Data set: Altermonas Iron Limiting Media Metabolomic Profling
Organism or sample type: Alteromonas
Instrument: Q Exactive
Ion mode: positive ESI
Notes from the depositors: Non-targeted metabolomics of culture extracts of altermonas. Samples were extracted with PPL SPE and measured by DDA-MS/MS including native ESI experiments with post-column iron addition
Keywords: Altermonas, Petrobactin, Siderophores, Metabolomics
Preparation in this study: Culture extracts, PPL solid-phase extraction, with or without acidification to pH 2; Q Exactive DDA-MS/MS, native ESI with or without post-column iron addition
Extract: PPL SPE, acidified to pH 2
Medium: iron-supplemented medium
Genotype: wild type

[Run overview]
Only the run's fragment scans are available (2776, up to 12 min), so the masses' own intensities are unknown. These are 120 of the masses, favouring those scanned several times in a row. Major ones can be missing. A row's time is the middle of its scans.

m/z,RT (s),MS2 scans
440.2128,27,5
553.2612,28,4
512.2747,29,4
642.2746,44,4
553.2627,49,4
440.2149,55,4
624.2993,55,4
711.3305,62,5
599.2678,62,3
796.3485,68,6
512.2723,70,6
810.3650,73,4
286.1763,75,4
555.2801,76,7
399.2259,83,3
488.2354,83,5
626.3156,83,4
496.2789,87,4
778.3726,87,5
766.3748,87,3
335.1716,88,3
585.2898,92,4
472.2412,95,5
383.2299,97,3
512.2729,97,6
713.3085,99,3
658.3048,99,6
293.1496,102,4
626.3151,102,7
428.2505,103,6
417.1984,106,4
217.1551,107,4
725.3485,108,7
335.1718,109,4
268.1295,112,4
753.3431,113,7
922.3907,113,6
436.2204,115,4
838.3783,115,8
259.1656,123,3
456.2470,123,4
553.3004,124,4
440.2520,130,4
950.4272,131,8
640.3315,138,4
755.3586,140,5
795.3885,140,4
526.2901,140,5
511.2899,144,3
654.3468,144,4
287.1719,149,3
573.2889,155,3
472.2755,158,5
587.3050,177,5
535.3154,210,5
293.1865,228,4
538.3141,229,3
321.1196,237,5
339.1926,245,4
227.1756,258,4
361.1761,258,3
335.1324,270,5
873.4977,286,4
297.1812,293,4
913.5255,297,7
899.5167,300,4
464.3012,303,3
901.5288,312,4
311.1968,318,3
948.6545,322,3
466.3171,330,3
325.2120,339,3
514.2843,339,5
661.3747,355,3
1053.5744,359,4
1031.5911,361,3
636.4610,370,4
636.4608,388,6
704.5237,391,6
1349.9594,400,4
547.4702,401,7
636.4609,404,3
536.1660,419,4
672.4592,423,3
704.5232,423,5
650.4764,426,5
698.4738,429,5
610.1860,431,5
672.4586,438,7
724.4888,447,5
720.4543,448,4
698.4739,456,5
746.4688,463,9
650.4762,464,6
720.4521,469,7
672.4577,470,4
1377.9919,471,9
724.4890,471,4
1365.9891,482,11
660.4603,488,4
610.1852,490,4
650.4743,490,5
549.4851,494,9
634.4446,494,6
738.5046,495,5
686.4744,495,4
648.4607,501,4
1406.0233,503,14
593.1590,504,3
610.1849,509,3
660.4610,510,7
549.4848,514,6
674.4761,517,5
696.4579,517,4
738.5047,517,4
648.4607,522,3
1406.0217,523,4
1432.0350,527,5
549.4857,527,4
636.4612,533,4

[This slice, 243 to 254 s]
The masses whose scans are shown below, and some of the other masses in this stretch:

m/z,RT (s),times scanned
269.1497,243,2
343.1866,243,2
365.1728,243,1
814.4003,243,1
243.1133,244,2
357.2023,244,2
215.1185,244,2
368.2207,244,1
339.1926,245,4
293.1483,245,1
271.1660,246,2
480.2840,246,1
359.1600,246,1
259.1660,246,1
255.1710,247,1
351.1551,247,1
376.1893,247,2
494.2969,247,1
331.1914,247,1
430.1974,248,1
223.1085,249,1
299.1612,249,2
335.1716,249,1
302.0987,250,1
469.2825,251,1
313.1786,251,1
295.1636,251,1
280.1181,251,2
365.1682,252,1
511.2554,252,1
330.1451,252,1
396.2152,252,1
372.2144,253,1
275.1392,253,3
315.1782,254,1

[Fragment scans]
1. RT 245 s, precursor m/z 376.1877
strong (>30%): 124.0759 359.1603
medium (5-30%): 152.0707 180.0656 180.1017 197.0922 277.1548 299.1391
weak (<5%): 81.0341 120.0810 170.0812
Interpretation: Ion C19H26N3O5+, likely [M+H]+ of C19H25N3O5; structure open.
Structure candidates for C19H25N3O5 [M+H]+, most likely first: COC(=O)C(Cc1ccccc1)NC(=O)C1CCCN1C(=O)CCC(N)=O (in silico), p=0.12; none of these, p=0.88
Peak formulas, by exact mass: 359.1603 = C19H23N2O5+ (NH3 lost); 299.1391 = C17H19N2O3+ (C2H7NO2 lost); 277.1548 = C15H21N2O3+ (C4H5NO2 lost); 197.0922 = C9H13N2O3+; 180.1017 = C10H14NO2+; 180.0656 = C9H10NO3+; 152.0707 = C8H10NO2+; 124.0759 = C7H10NO+; 120.0810 = C8H10N+

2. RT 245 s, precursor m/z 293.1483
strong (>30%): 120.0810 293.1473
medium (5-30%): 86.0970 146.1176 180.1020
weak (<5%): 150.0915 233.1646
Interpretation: Low-mass fragments fit 150.0915 C9H12NO+, 146.1176 C7H16NO2+, 120.0810 C8H10N+, 86.0970 C5H12N+. Often a marker: 120.0810 (phenylalanine immonium), 86.0970 (leucine or isoleucine immonium); isomers are possible. No confident formula. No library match.

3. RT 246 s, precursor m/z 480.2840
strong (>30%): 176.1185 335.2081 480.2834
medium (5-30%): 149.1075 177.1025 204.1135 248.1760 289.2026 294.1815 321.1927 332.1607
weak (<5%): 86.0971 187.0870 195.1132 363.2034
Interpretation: Ion formula probably C23H38N5O6+.
Peak formulas, by exact mass: 480.2834 = C23H38N5O6+ (precursor); 335.2081 = C17H27N4O3+; 332.1607 = C17H22N3O4+; 321.1927 = C16H25N4O3+; 294.1815 = C15H24N3O3+; 248.1760 = C14H22N3O+; 204.1135 = C11H14N3O+; 195.1132 = C10H15N2O2+; 177.1025 = C10H13N2O+; 176.1185 = C10H14N3+; 149.1075 = C9H13N2+; 86.0971 = C5H12N+

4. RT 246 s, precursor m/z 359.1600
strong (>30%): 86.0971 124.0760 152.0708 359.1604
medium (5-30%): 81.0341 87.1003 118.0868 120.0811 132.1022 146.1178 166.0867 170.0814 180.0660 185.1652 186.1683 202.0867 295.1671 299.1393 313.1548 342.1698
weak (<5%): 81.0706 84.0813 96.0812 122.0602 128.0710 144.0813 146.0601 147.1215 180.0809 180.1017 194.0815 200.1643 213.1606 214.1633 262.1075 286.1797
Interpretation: Ion C19H23N2O5+, likely [M+H]+ of C19H22N2O5; structure open. Class: Carboxylic acids and derivatives.
Peak formulas, by exact mass: 359.1604 = C19H23N2O5+ (precursor); 313.1548 = C18H21N2O3+ (CH2O2 lost); 299.1393 = C17H19N2O3+ (C2H4O2 lost); 202.0867 = C12H12NO2+; 180.0809 = C13H10N+; 180.0660 = C9H10NO3+; 170.0814 = C8H12NO3+; 166.0867 = C9H12NO2+; 152.0708 = C8H10NO2+; 146.1178 = C7H16NO2+; 146.0601 = C9H8NO+; 144.0813 = C10H10N+; 132.1022 = C6H14NO2+; 128.0710 = C6H10NO2+; 124.0760 = C7H10NO+; 120.0811 = C8H10N+; 118.0868 = C5H12NO2+; 86.0971 = C5H12N+; 84.0813 = C5H10N+; 81.0341 = C5H5O+

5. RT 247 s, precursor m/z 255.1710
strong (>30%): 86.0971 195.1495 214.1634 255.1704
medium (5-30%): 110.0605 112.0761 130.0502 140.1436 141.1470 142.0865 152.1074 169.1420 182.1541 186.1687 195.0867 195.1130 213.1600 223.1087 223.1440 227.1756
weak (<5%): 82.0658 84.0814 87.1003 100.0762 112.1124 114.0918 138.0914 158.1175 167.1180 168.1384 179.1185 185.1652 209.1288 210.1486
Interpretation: Ion formula probably C13H23N2O3+. This ion alone may not settle the call.
Peak formulas, by exact mass: 255.1704 = C13H23N2O3+ (precursor); 227.1756 = C12H23N2O2+ (CO lost); 223.1440 = C12H19N2O2+ (CH4O lost); 213.1600 = C11H21N2O2+ (C2H2O lost); 210.1486 = C12H20NO2+ (CH3NO lost); 195.1495 = C11H19N2O+ (C2H4O2 lost); 195.1130 = C10H15N2O2+ (C3H8O lost); 185.1652 = C10H21N2O+ (C3H2O2 lost); 182.1541 = C11H20NO+ (C2H3NO2 lost); 167.1180 = C9H15N2O+ (C4H8O2 lost); 152.1074 = C9H14NO+; 142.0865 = C7H12NO2+; 140.1436 = C9H18N+; 138.0914 = C8H12NO+; 130.0502 = C5H8NO3+; 114.0918 = C6H12NO+; 112.0761 = C6H10NO+; 110.0605 = C6H8NO+; 86.0971 = C5H12N+; 84.0814 = C5H10N+; 82.0658 = C5H8N+

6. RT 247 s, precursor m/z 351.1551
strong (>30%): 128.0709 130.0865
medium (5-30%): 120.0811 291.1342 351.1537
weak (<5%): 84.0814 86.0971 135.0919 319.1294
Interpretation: Losses from the precursor: C2H4O2 to 291.1342. Ranked ion formulas (unconfirmed): C17H23N2O6+ 0.66. If right, neutral C17H22N2O6, [M+H]+. Assuming C17H23N2O6+: fragments: 319.1294 C16H19N2O5+, 291.1342 C15H19N2O4+, 135.0919 C8H11N2+, 130.0865 C6H12NO2+, 128.0709 C6H10NO2+, 120.0811 C8H10N+. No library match.

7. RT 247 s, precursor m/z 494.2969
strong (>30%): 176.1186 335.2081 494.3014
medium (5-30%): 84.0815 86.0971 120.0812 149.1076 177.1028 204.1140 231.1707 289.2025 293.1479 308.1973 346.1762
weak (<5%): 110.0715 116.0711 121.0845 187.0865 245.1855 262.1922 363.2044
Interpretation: Low-mass fragments fit 149.1076 C9H13N2+, 120.0812 C8H10N+, 86.0971 C5H12N+, 84.0815 C5H10N+. Often a marker: 120.0812 (phenylalanine immonium), 86.0971 (leucine or isoleucine immonium); isomers are possible. Ranked ion formulas (unconfirmed): C24H40N5O6+ 0.10. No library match.

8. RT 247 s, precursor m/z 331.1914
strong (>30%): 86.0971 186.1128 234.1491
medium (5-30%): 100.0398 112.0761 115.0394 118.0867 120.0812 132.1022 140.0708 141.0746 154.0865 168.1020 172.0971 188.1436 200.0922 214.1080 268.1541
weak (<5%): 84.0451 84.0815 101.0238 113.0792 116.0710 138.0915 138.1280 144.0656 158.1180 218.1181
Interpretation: Low-mass fragments fit 154.0865 C8H12NO2+, 140.0708 C7H10NO2+, 132.1022 C6H14NO2+, 120.0812 C8H10N+, 118.0867 C5H12NO2+, 115.0394 C5H7O3+, 112.0761 C6H10NO+, 100.0398 C4H6NO2+, 86.0971 C5H12N+. Often a marker: 86.0971 (leucine or isoleucine immonium); isomers are possible. No confident formula. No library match.

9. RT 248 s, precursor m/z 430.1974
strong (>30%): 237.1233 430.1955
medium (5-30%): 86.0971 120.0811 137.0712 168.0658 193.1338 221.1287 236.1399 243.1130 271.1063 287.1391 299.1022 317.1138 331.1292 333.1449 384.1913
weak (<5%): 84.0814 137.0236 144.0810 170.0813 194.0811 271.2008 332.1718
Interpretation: Ion formula probably C22H28N3O6+. This scan alone may not settle the call.
Peak formulas, by exact mass: 430.1955 = C22H28N3O6+ (precursor); 384.1913 = C21H26N3O4+ (CH2O2 lost); 333.1449 = C17H21N2O5+ (C5H7NO lost); 331.1292 = C17H19N2O5+ (C5H9NO lost); 317.1138 = C16H17N2O5+; 299.1022 = C16H15N2O4+; 287.1391 = C16H19N2O3+; 271.1063 = C12H17NO6+•; 243.1130 = C14H15N2O2+; 237.1233 = C12H17N2O3+; 236.1399 = C12H18N3O2+; 221.1287 = C12H17N2O2+; 194.0811 = C10H12NO3+; 193.1338 = C11H17N2O+; 170.0813 = C8H12NO3+; 168.0658 = C8H10NO3+; 137.0712 = C7H9N2O+; 137.0236 = C7H5O3+; 120.0811 = C8H10N+; 86.0971 = C5H12N+; 84.0814 = C5H10N+

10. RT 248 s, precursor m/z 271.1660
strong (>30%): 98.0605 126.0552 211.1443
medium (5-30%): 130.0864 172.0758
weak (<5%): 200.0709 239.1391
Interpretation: Ion formula probably C13H23N2O4+. This ion alone may not settle the call.
Peak formulas, by exact mass: 211.1443 = C11H19N2O2+ (C2H4O2 lost); 172.0758 = C11H10NO+; 130.0864 = C6H12NO2+; 126.0552 = C6H8NO2+; 98.0605 = C5H8NO+

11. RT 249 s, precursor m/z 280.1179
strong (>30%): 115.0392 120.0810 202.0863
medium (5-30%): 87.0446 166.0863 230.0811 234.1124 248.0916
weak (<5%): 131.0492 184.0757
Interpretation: Ion C14H18NO5+, likely [M+H]+ of C14H17NO5; structure open. Class: Carboxylic acids and derivatives.
Structure candidates for C14H17NO5 [M+H]+, most likely first: 2-[(4-methoxy-4-oxobutanoyl)amino]-3-phenylpropanoic acid, COC(=O)CCC(=O)NC(Cc1ccccc1)C(=O)O (in silico), p=0.19; none of these, p=0.81
Peak formulas, by exact mass: 248.0916 = C13H14NO4+ (CH4O lost); 234.1124 = C13H16NO3+ (CH2O2 lost); 230.0811 = C13H12NO3+; 202.0863 = C12H12NO2+ (C2H6O3 lost); 166.0863 = C9H12NO2+; 120.0810 = C8H10N+; 115.0392 = C5H7O3+; 87.0446 = C4H7O2+

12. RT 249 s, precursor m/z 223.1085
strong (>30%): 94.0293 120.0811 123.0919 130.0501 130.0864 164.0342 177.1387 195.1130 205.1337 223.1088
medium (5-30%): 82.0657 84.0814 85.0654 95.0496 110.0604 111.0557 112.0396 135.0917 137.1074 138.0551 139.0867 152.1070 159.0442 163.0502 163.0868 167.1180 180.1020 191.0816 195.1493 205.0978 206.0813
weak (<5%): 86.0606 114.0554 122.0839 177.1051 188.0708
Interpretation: Ion formula probably C11H15N2O3+. This scan alone may not settle the call.
Peak formulas, by exact mass: 223.1088 = C11H15N2O3+ (precursor); 206.0813 = C11H12NO3+ (NH3 lost); 205.0978 = C11H13N2O2+ (H2O lost); 195.1130 = C10H15N2O2+ (CO lost); 191.0816 = C10H11N2O2+ (CH4O lost); 188.0708 = C11H10NO2+ (H2O + NH3 lost); 180.1020 = C10H14NO2+ (HNCO lost); 167.1180 = C9H15N2O+ (C2O2 lost); 164.0342 = C8H6NO3+ (C3H9N lost); 163.0868 = C9H11N2O+ (C2H4O2 lost); 163.0502 = C8H7N2O2+ (C3H8O lost); 159.0442 = C10H7O2+; 152.1070 = C9H14NO+ (C2HNO2 lost); 139.0867 = C7H11N2O+ (C4H4O2 lost); 138.0551 = C7H8NO2+ (C4H7NO lost); 137.1074 = C8H13N2+ (C3H2O3 lost); 135.0917 = C8H11N2+ (C3H4O3 lost); 130.0864 = C6H12NO2+ (C5H3NO lost); 130.0501 = C5H8NO3+ (C6H7N lost); 123.0919 = C7H11N2+; 120.0811 = C8H10N+; 114.0554 = C5H8NO2+; 112.0396 = C5H6NO2+; 111.0557 = C5H7N2O+; 110.0604 = C6H8NO+; 95.0496 = C6H7O+; 94.0293 = C5H4NO+; 86.0606 = C4H8NO+; 85.0654 = C5H9O+; 84.0814 = C5H10N+; 82.0657 = C5H8N+

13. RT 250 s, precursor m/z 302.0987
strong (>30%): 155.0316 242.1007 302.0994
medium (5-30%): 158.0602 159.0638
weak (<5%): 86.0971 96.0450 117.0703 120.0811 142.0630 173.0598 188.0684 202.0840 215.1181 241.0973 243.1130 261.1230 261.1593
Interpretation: Ion formula probably C14H17NNaO5+. This ion alone may not settle the call.
Peak formulas, by exact mass: 302.0994 = C14H17NNaO5+ (precursor); 202.0840 = C10H13NNaO2+; 188.0684 = C9H11NNaO2+; 173.0598 = C11H9O2+; 159.0638 = C5H12NaO4+; 158.0602 = C10H8NO+; 155.0316 = C5H8NaO4+; 142.0630 = C8H9NNa+; 120.0811 = C8H10N+; 117.0703 = C9H9+; 86.0971 = C5H12N+

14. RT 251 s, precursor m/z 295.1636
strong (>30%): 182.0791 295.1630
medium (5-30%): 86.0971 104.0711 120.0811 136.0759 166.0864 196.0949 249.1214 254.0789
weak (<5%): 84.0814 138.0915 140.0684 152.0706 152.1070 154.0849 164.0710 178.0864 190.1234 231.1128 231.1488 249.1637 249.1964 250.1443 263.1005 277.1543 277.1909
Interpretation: Ion C13H24N2NaO4+, likely [M+Na]+ of C13H24N2O4; structure open. Class: Carboxylic acids and derivatives.
Peak formulas, by exact mass: 295.1630 = C13H24N2NaO4+ (precursor); 249.1214 = C11H18N2NaO3+ (C2H6O lost); 196.0949 = C8H15NNaO3+ (C5H9NO lost); 182.0791 = C7H13NNaO3+; 166.0864 = C9H12NO2+; 154.0849 = C6H13NNaO2+; 152.0706 = C8H10NO2+; 138.0915 = C8H12NO+; 136.0759 = C8H10NO+; 120.0811 = C8H10N+; 104.0711 = C4H10NO2+; 86.0971 = C5H12N+

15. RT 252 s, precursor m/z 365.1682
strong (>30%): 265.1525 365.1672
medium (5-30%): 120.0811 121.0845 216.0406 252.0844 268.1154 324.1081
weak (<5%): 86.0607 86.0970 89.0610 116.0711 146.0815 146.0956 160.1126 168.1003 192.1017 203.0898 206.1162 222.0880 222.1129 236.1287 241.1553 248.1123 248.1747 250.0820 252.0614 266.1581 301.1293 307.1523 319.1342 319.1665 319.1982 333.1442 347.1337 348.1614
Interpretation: Ion C16H26N2NaO6+, likely [M+Na]+ of C16H26N2O6; structure open. Class: Carboxylic acids and derivatives. This ion alone may not settle the call.
Peak formulas, by exact mass: 365.1672 = C16H26N2NaO6+ (precursor); 268.1154 = C11H19NNaO5+ (C5H7NO lost); 265.1525 = C12H22N2NaO3+; 252.0844 = C10H15NNaO5+; 248.1123 = C10H18NO6+; 222.1129 = C12H16NO3+; 206.1162 = C10H17NNaO2+; 192.1017 = C11H14NO2+; 160.1126 = C11H14N+; 146.0815 = C6H12NO3+; 120.0811 = C8H10N+; 116.0711 = C5H10NO2+; 86.0970 = C5H12N+

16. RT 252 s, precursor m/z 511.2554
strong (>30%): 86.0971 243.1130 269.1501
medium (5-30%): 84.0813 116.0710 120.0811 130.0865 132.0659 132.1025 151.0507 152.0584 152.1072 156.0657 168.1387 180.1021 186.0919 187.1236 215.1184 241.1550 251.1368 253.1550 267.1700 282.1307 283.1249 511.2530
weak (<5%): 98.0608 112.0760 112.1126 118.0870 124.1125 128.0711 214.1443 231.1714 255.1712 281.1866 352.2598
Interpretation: Low-mass fragments fit 168.1387 C10H18NO+, 156.0657 C7H10NO3+, 152.1072 C9H14NO+, 132.1025 C6H14NO2+, 132.0659 C5H10NO3+, 130.0865 C6H12NO2+, 120.0811 C8H10N+, 116.0710 C5H10NO2+, 86.0971 C5H12N+, 84.0813 C5H10N+. Often a marker: 86.0971 (leucine or isoleucine immonium); isomers are possible. Ranked ion formulas (unconfirmed): C27H35N4O6+ 0.08. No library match.

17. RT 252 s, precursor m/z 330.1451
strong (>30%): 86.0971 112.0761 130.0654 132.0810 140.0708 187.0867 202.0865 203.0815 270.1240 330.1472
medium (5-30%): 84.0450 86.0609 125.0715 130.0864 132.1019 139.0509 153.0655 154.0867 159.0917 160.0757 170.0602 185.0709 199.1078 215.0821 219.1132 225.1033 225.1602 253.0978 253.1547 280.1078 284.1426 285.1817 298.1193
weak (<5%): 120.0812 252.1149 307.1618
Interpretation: Ion C17H20N3O4+, likely [M+H]+ of C17H19N3O4; structure open. Class: Carboxylic acids and derivatives.
Structure candidates for C17H19N3O4 [M+H]+, most likely first: COC(=O)C(Cc1c[nH]c2ccccc12)NC(=O)C1CCC(=O)N1 (in silico), p=0.19; none of these, p=0.81
Peak formulas, by exact mass: 330.1472 = C17H20N3O4+ (precursor); 298.1193 = C16H16N3O3+ (CH4O lost); 280.1078 = C16H14N3O2+; 270.1240 = C15H16N3O2+ (C2H4O2 lost); 253.0978 = C15H13N2O2+ (C2H7NO2 lost); 225.1033 = C14H13N2O+; 219.1132 = C12H15N2O2+; 215.0821 = C12H11N2O2+; 203.0815 = C11H11N2O2+; 202.0865 = C12H12NO2+; 199.1078 = C9H15N2O3+; 187.0867 = C11H11N2O+; 185.0709 = C11H9N2O+; 170.0602 = C11H8NO+; 160.0757 = C10H10NO+; 159.0917 = C10H11N2+; 154.0867 = C8H12NO2+; 153.0655 = C7H9N2O2+; 140.0708 = C7H10NO2+; 139.0509 = C6H7N2O2+; 132.1019 = C6H14NO2+; 132.0810 = C9H10N+; 130.0864 = C6H12NO2+; 130.0654 = C9H8N+; 125.0715 = C6H9N2O+; 112.0761 = C6H10NO+; 86.0971 = C5H12N+; 86.0609 = C4H8NO+; 84.0450 = C4H6NO+

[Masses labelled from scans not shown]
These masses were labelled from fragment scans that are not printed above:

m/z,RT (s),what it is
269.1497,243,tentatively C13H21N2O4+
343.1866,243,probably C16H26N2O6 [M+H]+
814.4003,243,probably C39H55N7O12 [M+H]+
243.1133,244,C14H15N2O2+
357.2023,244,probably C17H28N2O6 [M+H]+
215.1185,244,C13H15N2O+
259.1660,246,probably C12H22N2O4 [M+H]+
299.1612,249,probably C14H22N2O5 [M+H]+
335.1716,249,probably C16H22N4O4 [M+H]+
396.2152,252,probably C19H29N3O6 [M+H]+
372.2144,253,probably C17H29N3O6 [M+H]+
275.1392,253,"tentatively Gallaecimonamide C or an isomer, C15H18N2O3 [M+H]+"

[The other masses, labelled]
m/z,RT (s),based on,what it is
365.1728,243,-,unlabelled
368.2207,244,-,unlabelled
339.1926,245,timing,probably [M+H-H2O]+ of the molecule that gives 357.2023 (C17H28N2O6)
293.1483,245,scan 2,unlabelled
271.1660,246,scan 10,tentatively C13H23N2O4+
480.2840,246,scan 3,tentatively C23H38N5O6+
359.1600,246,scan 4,probably C19H22N2O5 [M+H]+
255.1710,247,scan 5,tentatively C13H23N2O3+
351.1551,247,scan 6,unlabelled
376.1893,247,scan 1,probably C19H25N3O5 [M+H]+
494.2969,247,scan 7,unlabelled
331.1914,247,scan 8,unlabelled
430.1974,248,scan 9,tentatively C22H28N3O6+
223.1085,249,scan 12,tentatively C11H15N2O3+
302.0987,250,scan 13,tentatively C14H17NNaO5+
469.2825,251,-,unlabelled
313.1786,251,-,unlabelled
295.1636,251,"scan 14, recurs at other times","probably C13H24N2O4 [M+Na]+ (perhaps background, or a peak's tail)"
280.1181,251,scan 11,probably C14H17NO5 [M+H]+
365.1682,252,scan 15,probably C16H26N2O6 [M+Na]+
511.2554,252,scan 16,unlabelled
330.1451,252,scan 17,probably C17H19N3O4 [M+H]+
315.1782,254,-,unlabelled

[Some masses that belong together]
- At 244 s, 2 masses probably come from one molecule, C17H28N2O6: 357.2023 [M+H]+ and 339.1926 [M+H-H2O]+.